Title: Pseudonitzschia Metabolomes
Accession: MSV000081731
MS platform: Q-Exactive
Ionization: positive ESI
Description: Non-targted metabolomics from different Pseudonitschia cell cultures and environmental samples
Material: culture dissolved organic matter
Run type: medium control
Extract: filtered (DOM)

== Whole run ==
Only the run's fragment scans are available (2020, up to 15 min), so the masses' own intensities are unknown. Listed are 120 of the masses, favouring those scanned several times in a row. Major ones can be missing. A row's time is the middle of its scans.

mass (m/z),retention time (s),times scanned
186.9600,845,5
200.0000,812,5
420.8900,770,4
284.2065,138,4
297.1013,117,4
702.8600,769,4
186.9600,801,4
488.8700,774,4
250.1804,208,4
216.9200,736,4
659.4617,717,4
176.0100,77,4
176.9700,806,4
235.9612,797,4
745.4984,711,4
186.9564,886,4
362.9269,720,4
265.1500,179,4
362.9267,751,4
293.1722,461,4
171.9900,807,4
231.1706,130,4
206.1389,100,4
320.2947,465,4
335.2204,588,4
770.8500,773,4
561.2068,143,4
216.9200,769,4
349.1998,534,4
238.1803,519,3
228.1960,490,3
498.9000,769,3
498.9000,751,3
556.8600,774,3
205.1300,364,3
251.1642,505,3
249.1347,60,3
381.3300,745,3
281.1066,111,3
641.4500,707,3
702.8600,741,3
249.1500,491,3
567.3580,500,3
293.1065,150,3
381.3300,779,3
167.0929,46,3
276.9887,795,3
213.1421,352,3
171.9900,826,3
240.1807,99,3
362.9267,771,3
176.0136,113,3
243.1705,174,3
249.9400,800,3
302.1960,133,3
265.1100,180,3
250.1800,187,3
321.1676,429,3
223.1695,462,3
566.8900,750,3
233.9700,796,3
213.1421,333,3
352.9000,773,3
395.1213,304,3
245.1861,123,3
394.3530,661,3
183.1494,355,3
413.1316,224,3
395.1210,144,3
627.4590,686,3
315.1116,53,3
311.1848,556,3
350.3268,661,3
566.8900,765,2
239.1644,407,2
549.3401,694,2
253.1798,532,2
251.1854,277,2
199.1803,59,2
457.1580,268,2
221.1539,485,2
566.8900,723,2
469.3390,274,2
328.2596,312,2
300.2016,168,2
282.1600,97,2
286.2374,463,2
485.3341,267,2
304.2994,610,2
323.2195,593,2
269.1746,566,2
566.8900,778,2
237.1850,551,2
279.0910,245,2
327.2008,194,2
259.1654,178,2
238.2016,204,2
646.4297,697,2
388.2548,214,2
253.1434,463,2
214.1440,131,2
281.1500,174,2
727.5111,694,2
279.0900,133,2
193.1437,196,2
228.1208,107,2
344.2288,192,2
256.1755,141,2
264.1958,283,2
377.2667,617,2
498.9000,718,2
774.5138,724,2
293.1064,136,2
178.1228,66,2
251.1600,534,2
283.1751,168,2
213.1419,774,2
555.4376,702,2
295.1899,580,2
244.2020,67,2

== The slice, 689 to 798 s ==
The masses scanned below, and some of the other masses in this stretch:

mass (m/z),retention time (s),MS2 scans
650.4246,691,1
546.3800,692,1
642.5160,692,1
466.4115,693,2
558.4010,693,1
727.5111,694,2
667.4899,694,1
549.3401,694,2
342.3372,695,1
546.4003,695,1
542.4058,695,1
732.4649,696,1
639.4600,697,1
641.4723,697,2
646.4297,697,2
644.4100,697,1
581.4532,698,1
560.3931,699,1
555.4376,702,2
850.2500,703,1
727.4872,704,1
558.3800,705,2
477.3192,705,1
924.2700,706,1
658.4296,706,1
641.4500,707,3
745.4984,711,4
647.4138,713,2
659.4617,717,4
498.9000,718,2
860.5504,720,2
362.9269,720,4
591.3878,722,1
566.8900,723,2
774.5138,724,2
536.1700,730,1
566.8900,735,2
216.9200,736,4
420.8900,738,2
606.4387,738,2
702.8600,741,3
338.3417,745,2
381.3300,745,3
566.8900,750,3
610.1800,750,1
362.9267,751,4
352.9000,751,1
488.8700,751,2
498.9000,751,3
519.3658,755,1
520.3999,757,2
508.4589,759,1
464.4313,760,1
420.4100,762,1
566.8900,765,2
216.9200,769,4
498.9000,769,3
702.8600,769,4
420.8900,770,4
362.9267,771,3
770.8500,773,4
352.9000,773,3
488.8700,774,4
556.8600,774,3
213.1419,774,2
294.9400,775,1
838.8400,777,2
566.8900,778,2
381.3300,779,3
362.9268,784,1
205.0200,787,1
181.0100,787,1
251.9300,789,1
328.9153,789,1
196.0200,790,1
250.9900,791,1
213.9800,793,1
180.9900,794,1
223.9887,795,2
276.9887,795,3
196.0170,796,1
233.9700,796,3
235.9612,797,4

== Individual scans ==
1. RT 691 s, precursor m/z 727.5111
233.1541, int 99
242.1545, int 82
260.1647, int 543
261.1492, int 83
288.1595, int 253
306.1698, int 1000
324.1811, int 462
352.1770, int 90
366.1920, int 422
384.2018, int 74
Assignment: Ranked ion formulas (unconfirmed): C39H71N2O10+, score 0.69. Under C39H71N2O10+: assigned ions: 384.2018 C19H30NO7+, 366.1920 C19H28NO6+, 352.1770 C18H26NO6+, 324.1811 C17H26NO5+, 306.1698 C17H24NO4+, 288.1595 C17H22NO3+, 261.1492 C16H21O3+, 260.1647 C16H22NO2+, 242.1545 C16H20NO+, 233.1541 C15H21O2+.

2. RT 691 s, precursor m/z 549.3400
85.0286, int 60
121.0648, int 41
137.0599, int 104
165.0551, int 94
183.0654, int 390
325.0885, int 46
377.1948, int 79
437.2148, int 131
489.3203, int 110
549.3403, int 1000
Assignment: Best ion formula, uncertain: C29H50NaO8+. Another ion of the same compound would help confirm this. Confidence 0.73.
Annotated peaks: 85.0286: C4H5O2+; 121.0648: C8H9O+; 137.0599: C8H9O2+; 165.0551: C9H9O3+; 183.0654: C9H11O4+; 377.1948: C19H30NaO6+ (C10H20O2 lost); 437.2148: C21H34NaO8+ (C8H16 lost); 489.3203: C27H46NaO6+ (C2H4O2 lost); 549.3403: precursor

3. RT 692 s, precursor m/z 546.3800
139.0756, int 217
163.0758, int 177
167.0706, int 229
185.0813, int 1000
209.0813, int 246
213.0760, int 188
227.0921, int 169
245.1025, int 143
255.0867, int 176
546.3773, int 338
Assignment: Best ion formula, uncertain: C32H52NO6+. Confidence 0.83.
Annotated peaks: 139.0756: C8H11O2+; 163.0758: C10H11O2+; 167.0706: C9H11O3+; 185.0813: C9H13O4+; 209.0813: C11H13O4+; 213.0760: C10H13O5+; 227.0921: C11H15O5+; 245.1025: C11H17O6+; 255.0867: C12H15O6+; 546.3773: precursor

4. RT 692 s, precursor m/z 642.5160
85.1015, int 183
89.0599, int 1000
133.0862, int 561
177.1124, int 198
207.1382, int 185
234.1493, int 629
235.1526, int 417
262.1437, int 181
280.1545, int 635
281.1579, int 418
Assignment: Best ion formula, uncertain: C33H72NO10+. Confidence 0.87.
Annotated peaks: 85.1015: C6H13+; 89.0599: C4H9O2+; 133.0862: C6H13O3+; 177.1124: C8H17O4+; 207.1382: C13H19O2+; 234.1493: C14H20NO2+; 262.1437: C15H20NO3+; 280.1545: C15H22NO4+

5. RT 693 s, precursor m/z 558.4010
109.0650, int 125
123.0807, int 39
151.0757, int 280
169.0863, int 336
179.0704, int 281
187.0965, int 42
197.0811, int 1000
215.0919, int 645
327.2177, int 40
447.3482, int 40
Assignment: Ion C30H56NO8+, likely [M+NH4]+ of C30H52O8; structure open. Confidence 0.87.
Annotated peaks: 109.0650: C7H9O+; 151.0757: C9H11O2+; 169.0863: C9H13O3+; 179.0704: C10H11O3+; 187.0965: C9H15O4+; 197.0811: C10H13O4+; 215.0919: C10H15O5+

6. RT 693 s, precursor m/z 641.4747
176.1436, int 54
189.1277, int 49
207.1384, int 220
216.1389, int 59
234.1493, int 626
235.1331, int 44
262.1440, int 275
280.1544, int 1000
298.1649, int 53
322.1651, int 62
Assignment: Best ion formula, uncertain: C35H65N2O8+. Confidence 0.68.
Annotated peaks: 176.1436: C12H18N+; 189.1277: C13H17O+; 207.1384: C13H19O2+; 216.1389: C14H18NO+; 234.1493: C14H20NO2+; 235.1331: C14H19O3+; 262.1440: C15H20NO3+; 280.1544: C15H22NO4+; 298.1649: C15H24NO5+; 322.1651: C17H24NO5+

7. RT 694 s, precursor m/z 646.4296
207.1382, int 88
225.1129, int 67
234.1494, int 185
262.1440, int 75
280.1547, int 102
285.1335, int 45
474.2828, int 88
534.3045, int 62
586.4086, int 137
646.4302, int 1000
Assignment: Ion C35H61NNaO8+, likely [M+Na]+ of C35H61NO8; structure open. A better scan would help confirm this. Confidence 0.71.
Annotated peaks: 207.1382: C13H19O2+; 225.1129: C12H17O4+; 234.1494: C14H20NO2+; 262.1440: C15H20NO3+; 280.1547: C15H22NO4+; 285.1335: C14H21O6+; 474.2828: C25H41NNaO6+ (C10H20O2 lost); 534.3045: C27H45NNaO8+ (C8H16 lost); 586.4086: C33H57NNaO6+ (C2H4O2 lost); 646.4302: precursor

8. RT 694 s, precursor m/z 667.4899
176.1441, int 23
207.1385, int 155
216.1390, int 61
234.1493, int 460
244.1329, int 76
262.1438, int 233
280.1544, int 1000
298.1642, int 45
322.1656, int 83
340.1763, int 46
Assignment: Best ion formula, uncertain: C37H67N2O8+. Confidence 0.53.
Annotated peaks: 207.1385: C13H19O2+; 216.1390: C14H18NO+; 234.1493: C14H20NO2+; 244.1329: C15H18NO2+; 262.1438: C15H20NO3+; 280.1544: C15H22NO4+; 322.1656: C17H24NO5+; 340.1763: C17H26NO6+

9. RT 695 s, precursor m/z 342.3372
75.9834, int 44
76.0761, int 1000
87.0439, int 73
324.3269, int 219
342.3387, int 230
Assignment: [M+H]+ of C21H43NO2; a weak lead is N-(2-hydroxypropyl)octadecanamide, CCCCCCCCCCCCCCCCCC(=O)NCC(C)O or something close to it. Confidence 0.57.
Annotated peaks: 76.0761: C3H10NO+; 87.0439: C4H7O2+; 324.3269: C21H42NO+ (H2O lost); 342.3387: precursor

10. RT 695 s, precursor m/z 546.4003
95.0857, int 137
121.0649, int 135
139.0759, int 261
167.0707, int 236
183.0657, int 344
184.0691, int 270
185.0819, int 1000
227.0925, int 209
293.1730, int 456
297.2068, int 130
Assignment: Ion C29H56NO8+, likely [M+NH4]+ of C29H52O8; structure open. A better scan would help confirm this. Confidence 0.88.
Annotated peaks: 95.0857: C7H11+; 121.0649: C8H9O+; 139.0759: C8H11O2+; 167.0707: C9H11O3+; 183.0657: C9H11O4+; 185.0819: C9H13O4+; 227.0925: C11H15O5+; 297.2068: C17H29O4+

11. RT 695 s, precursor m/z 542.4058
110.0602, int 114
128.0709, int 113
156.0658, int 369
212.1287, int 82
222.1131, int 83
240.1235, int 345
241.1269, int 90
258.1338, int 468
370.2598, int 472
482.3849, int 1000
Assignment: Ion C30H56NO7+, likely [M+H]+ of C30H55NO7; structure open. Confidence 0.73.
Annotated peaks: 110.0602: C6H8NO+; 128.0709: C6H10NO2+; 156.0658: C7H10NO3+; 212.1287: C11H18NO3+; 222.1131: C12H16NO3+; 240.1235: C12H18NO4+; 258.1338: C12H20NO5+; 370.2598: C20H36NO5+ (C10H20O2 lost); 482.3849: C28H52NO5+ (C2H4O2 lost)

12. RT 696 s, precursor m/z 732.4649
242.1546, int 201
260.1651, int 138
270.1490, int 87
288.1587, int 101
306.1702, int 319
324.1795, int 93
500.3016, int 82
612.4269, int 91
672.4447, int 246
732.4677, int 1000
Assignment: Neutral losses: C2H4O2 to 672.4447.

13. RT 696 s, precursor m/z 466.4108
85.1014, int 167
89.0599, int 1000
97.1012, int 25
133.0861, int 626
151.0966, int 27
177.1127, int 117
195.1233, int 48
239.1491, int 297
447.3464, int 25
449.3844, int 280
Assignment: [M+NH4]+ of C25H52O6; a weak lead is CCCCCCCCCCCCCCCOCCOCCOCCOCCOCCO or something close to it. Confidence 0.54. Likely class: Organooxygen compounds.
Annotated peaks: 85.1014: C6H13+; 195.1233: C8H19O5+; 239.1491: C10H23O6+; 449.3844: C25H53O6+ (NH3 lost)

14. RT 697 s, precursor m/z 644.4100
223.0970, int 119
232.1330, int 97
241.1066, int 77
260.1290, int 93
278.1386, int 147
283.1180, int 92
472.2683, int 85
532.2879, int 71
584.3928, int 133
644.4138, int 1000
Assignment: No confident match or formula.

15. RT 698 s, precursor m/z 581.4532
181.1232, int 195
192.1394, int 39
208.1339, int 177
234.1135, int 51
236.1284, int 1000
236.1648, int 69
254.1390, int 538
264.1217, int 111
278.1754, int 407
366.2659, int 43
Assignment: Best ion formula, uncertain: C33H61N2O6+. Confidence 0.51.
Annotated peaks: 181.1232: C11H17O2+; 208.1339: C12H18NO2+; 234.1135: C13H16NO3+; 236.1284: C13H18NO3+; 236.1648: C14H22NO2+; 254.1390: C13H20NO4+; 278.1754: C16H24NO3+

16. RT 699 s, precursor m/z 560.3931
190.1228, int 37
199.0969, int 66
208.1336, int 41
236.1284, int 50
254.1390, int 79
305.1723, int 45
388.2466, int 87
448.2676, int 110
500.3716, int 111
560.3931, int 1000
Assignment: Ion C31H55NNaO6+, likely [M+Na]+ of C31H55NO6; structure open. Another ion of the same compound would help confirm this. Confidence 0.72.
Annotated peaks: 190.1228: C12H16NO+; 199.0969: C10H15O4+; 208.1336: C12H18NO2+; 236.1284: C13H18NO3+; 254.1390: C13H20NO4+; 305.1723: C16H26NaO4+; 388.2466: C21H35NNaO4+ (C10H20O2 lost); 448.2676: C23H39NNaO6+ (C8H16 lost); 500.3716: C29H51NNaO4+ (C2H4O2 lost); 560.3931: precursor

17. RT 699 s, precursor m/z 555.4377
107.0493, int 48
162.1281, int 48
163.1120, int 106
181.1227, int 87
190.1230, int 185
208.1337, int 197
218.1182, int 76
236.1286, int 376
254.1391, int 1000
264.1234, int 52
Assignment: Appears at about the same time as scan 16, and the two masses fit one molecule, C31H55NO6, as [M+Na]+ there and [M+NH4]+ here. So this ion is probably C31H59N2O6+.
Annotated peaks: 107.0493: C7H7O+; 162.1281: C11H16N+; 163.1120: C11H15O+; 181.1227: C11H17O2+; 190.1230: C12H16NO+; 208.1337: C12H18NO2+; 218.1182: C13H16NO2+; 236.1286: C13H18NO3+; 254.1391: C13H20NO4+; 264.1234: C14H18NO4+

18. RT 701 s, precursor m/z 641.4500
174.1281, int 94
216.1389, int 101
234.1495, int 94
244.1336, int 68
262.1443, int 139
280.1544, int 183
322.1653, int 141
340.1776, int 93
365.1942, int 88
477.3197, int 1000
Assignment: Best ion formula, uncertain: C36H62N2NaO6+. Another ion of the same compound would help confirm this. Confidence 0.68.
Annotated peaks: 174.1281: C12H16N+; 216.1389: C14H18NO+; 234.1495: C14H20NO2+; 244.1336: C15H18NO2+; 262.1443: C15H20NO3+; 280.1544: C15H22NO4+; 322.1653: C17H24NO5+; 365.1942: C18H30NaO6+; 477.3197: C26H46NaO6+ (C10H16N2 lost)

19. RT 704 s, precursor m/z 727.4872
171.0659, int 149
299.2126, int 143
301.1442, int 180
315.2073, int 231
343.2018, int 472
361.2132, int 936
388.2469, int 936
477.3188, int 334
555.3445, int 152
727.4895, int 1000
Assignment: Best ion formula, uncertain: C40H68N2NaO8+. Another ion of the same compound would help confirm this. Confidence 0.69.
Annotated peaks: 171.0659: C8H11O4+; 299.2126: C19H27N2O+; 301.1442: C18H21O4+; 315.2073: C19H27N2O2+; 343.2018: C20H27N2O3+; 388.2469: C21H35NNaO4+; 727.4895: precursor

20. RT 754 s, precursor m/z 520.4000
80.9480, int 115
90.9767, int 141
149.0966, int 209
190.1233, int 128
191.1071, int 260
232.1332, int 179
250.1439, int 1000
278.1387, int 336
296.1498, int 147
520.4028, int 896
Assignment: Ranked ion formulas (unconfirmed): C31H54NO5+, score 0.83. Under C31H54NO5+: fragments: 296.1498 C15H22NO5+, 278.1387 C15H20NO4+, 250.1439 C14H20NO3+, 232.1332 C14H18NO2+, 191.1071 C12H15O2+, 190.1233 C12H16NO+, 149.0966 C10H13O+.

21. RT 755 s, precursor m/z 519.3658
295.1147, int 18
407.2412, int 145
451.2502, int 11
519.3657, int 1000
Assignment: Best ion formula, uncertain: C29H52NaO6+. Confidence 0.51.
Annotated peaks: 295.1147: C13H20NaO6+; 407.2412: C21H36NaO6+ (C8H16 lost); 519.3657: precursor

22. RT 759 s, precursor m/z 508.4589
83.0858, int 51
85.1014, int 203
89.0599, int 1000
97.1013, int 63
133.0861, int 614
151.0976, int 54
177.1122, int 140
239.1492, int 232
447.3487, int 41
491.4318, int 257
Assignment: [M+NH4]+ of C28H58O6; a weak lead is 2-[2-[2-[2-(2-octadecoxyethoxy)ethoxy]ethoxy]ethoxy]ethanol, CCCCCCCCCCCCCCCCCCOCCOCCOCCOCCOCCO or something close to it. Confidence 0.60. Likely class: Organooxygen compounds.
Annotated peaks: 83.0858: C6H11+; 85.1014: C6H13+; 97.1013: C7H13+; 151.0976: C6H15O4+; 239.1492: C10H23O6+; 491.4318: C28H59O6+ (NH3 lost)

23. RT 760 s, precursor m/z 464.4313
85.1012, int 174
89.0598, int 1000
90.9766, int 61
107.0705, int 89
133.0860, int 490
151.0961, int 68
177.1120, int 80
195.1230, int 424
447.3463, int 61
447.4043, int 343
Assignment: [M+NH4]+ of C26H54O5; a weak lead is 2-[2-[2-(2-octadecoxyethoxy)ethoxy]ethoxy]ethanol, CCCCCCCCCCCCCCCCCCOCCOCCOCCOCCO or something close to it. Confidence 0.69. Likely class: Organooxygen compounds.
Annotated peaks: 85.1012: C6H13+; 107.0705: C4H11O3+; 151.0961: C6H15O4+; 195.1230: C8H19O5+; 447.4043: C26H55O5+ (NH3 lost)

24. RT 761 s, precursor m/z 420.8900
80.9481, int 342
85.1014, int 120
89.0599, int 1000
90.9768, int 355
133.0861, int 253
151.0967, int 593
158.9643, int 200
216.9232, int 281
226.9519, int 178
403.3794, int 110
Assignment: Likely inorganic or metal-containing ion. A better scan would help confirm this. Confidence 0.78.

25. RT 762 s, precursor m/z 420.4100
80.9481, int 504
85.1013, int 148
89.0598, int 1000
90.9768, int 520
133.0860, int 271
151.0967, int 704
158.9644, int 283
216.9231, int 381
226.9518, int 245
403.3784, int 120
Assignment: Low-mass fragments fit 151.0967 C6H15O4+, 133.0860 C6H13O3+, 89.0598 C4H9O2+, 85.1013 C6H13+.

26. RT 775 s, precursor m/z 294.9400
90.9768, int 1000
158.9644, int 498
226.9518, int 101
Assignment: Likely salt cluster ion. Confidence 0.80.

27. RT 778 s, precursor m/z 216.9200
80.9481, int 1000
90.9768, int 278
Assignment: Likely inorganic or metal-containing ion. A better scan would help confirm this. Confidence 0.62.

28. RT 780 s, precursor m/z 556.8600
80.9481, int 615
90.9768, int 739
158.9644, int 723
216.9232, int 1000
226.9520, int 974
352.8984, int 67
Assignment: Likely inorganic or metal-containing ion. Confidence 0.80.

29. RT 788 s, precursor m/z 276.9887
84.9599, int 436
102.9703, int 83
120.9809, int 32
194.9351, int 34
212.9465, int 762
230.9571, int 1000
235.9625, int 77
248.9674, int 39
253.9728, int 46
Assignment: Likely inorganic or metal-containing ion. Confidence 0.80.

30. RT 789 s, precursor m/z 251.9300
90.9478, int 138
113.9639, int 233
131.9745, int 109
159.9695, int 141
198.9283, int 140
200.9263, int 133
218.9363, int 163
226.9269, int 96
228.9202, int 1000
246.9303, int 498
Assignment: Likely inorganic or metal-containing ion. Confidence 0.80.

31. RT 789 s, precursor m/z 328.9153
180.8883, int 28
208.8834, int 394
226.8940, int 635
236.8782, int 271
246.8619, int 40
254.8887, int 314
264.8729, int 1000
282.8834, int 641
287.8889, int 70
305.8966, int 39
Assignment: Likely inorganic or metal-containing ion. Confidence 0.80.

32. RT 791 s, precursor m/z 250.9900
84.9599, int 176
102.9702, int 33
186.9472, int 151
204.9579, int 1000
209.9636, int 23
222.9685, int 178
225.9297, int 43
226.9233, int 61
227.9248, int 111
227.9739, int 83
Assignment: Likely inorganic or metal-containing ion. Confidence 0.80.

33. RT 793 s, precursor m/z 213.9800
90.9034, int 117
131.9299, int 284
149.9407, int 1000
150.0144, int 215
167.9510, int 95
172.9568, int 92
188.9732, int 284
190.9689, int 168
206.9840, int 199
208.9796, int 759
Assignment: Likely inorganic or metal-containing ion. Confidence 0.80.

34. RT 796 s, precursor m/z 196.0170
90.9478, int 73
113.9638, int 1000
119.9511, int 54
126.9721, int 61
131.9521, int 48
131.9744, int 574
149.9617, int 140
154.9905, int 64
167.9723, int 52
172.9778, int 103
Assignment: Likely inorganic or metal-containing ion. Confidence 0.80.

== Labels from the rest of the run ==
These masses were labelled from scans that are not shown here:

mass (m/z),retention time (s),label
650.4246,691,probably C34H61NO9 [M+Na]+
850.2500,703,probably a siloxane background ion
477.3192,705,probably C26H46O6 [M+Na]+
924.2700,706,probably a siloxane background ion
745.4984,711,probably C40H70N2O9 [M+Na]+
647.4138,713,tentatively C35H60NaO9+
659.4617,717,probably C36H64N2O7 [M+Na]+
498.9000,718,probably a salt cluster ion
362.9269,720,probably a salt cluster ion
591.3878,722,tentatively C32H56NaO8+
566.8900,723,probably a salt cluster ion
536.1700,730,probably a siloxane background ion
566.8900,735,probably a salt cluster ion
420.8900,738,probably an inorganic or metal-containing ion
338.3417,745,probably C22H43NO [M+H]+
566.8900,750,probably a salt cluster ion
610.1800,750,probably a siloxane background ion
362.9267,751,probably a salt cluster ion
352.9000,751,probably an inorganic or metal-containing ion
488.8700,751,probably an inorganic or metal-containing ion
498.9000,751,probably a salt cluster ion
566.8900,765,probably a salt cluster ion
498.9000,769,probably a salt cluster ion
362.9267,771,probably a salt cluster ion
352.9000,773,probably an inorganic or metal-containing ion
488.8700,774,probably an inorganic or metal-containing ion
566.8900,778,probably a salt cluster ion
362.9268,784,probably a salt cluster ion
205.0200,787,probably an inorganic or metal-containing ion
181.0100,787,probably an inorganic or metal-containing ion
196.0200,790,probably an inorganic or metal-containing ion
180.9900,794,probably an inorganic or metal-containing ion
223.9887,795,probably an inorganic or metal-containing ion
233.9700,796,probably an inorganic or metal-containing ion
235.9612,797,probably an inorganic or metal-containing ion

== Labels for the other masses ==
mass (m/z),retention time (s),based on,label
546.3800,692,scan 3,tentatively C32H52NO6+
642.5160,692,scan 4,"tentatively C33H72NO10+, in a PEG-type series, so probably a contaminant"
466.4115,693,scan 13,"tentatively CCCCCCCCCCCCCCCOCCOCCOCCOCCOCCO or an isomer, C25H52O6 [M+NH4]+, usually a lab contaminant"
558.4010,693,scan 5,probably C30H52O8 [M+NH4]+
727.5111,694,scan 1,unknown
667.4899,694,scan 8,tentatively C37H67N2O8+
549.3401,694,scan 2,tentatively C29H50NaO8+
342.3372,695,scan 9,"tentatively N-(2-hydroxypropyl)octadecanamide or an isomer, C21H43NO2 [M+H]+"
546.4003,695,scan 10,probably C29H52O8 [M+NH4]+
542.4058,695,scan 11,probably C30H55NO7 [M+H]+
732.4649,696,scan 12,unknown
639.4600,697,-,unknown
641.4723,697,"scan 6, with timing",probably [M+NH4]+ of the molecule that gives 646.4297 (C35H61NO8)
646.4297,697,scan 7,probably C35H61NO8 [M+Na]+
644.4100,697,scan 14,unknown
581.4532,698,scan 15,tentatively C33H61N2O6+
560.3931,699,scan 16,probably C31H55NO6 [M+Na]+
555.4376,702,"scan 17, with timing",probably [M+NH4]+ of the molecule that gives 560.3931 (C31H55NO6)
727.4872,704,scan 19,tentatively C40H68N2NaO8+
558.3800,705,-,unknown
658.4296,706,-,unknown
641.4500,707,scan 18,tentatively C36H62N2NaO6+
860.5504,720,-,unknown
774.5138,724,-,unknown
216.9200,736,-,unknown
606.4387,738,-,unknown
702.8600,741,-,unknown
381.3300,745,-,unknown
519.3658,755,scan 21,tentatively C29H52NaO6+
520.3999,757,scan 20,unknown
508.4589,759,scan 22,"tentatively 2-[2-[2-[2-(2-octadecoxyethoxy)ethoxy]ethoxy]ethoxy]ethanol or an isomer, C28H58O6 [M+NH4]+, usually a lab contaminant"
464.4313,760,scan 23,"tentatively 2-[2-[2-(2-octadecoxyethoxy)ethoxy]ethoxy]ethanol or an isomer, C26H54O5 [M+NH4]+, usually a lab contaminant"
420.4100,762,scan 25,unknown
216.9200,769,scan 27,probably an inorganic or metal-containing ion
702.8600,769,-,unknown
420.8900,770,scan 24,probably an inorganic or metal-containing ion
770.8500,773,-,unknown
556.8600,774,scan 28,probably an inorganic or metal-containing ion
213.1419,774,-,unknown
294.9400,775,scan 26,probably a salt cluster ion
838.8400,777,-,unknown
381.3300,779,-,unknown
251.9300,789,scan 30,probably an inorganic or metal-containing ion
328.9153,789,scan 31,probably an inorganic or metal-containing ion
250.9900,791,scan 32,probably an inorganic or metal-containing ion
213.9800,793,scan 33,probably an inorganic or metal-containing ion
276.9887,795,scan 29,probably an inorganic or metal-containing ion
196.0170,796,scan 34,probably an inorganic or metal-containing ion

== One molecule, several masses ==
- At 697 s, 2 masses probably come from one molecule, C35H61NO8: 646.4297 [M+Na]+ and 641.4723 [M+NH4]+.
- At 699 s, 2 masses probably come from one molecule, C31H55NO6: 560.3931 [M+Na]+ and 555.4376 [M+NH4]+.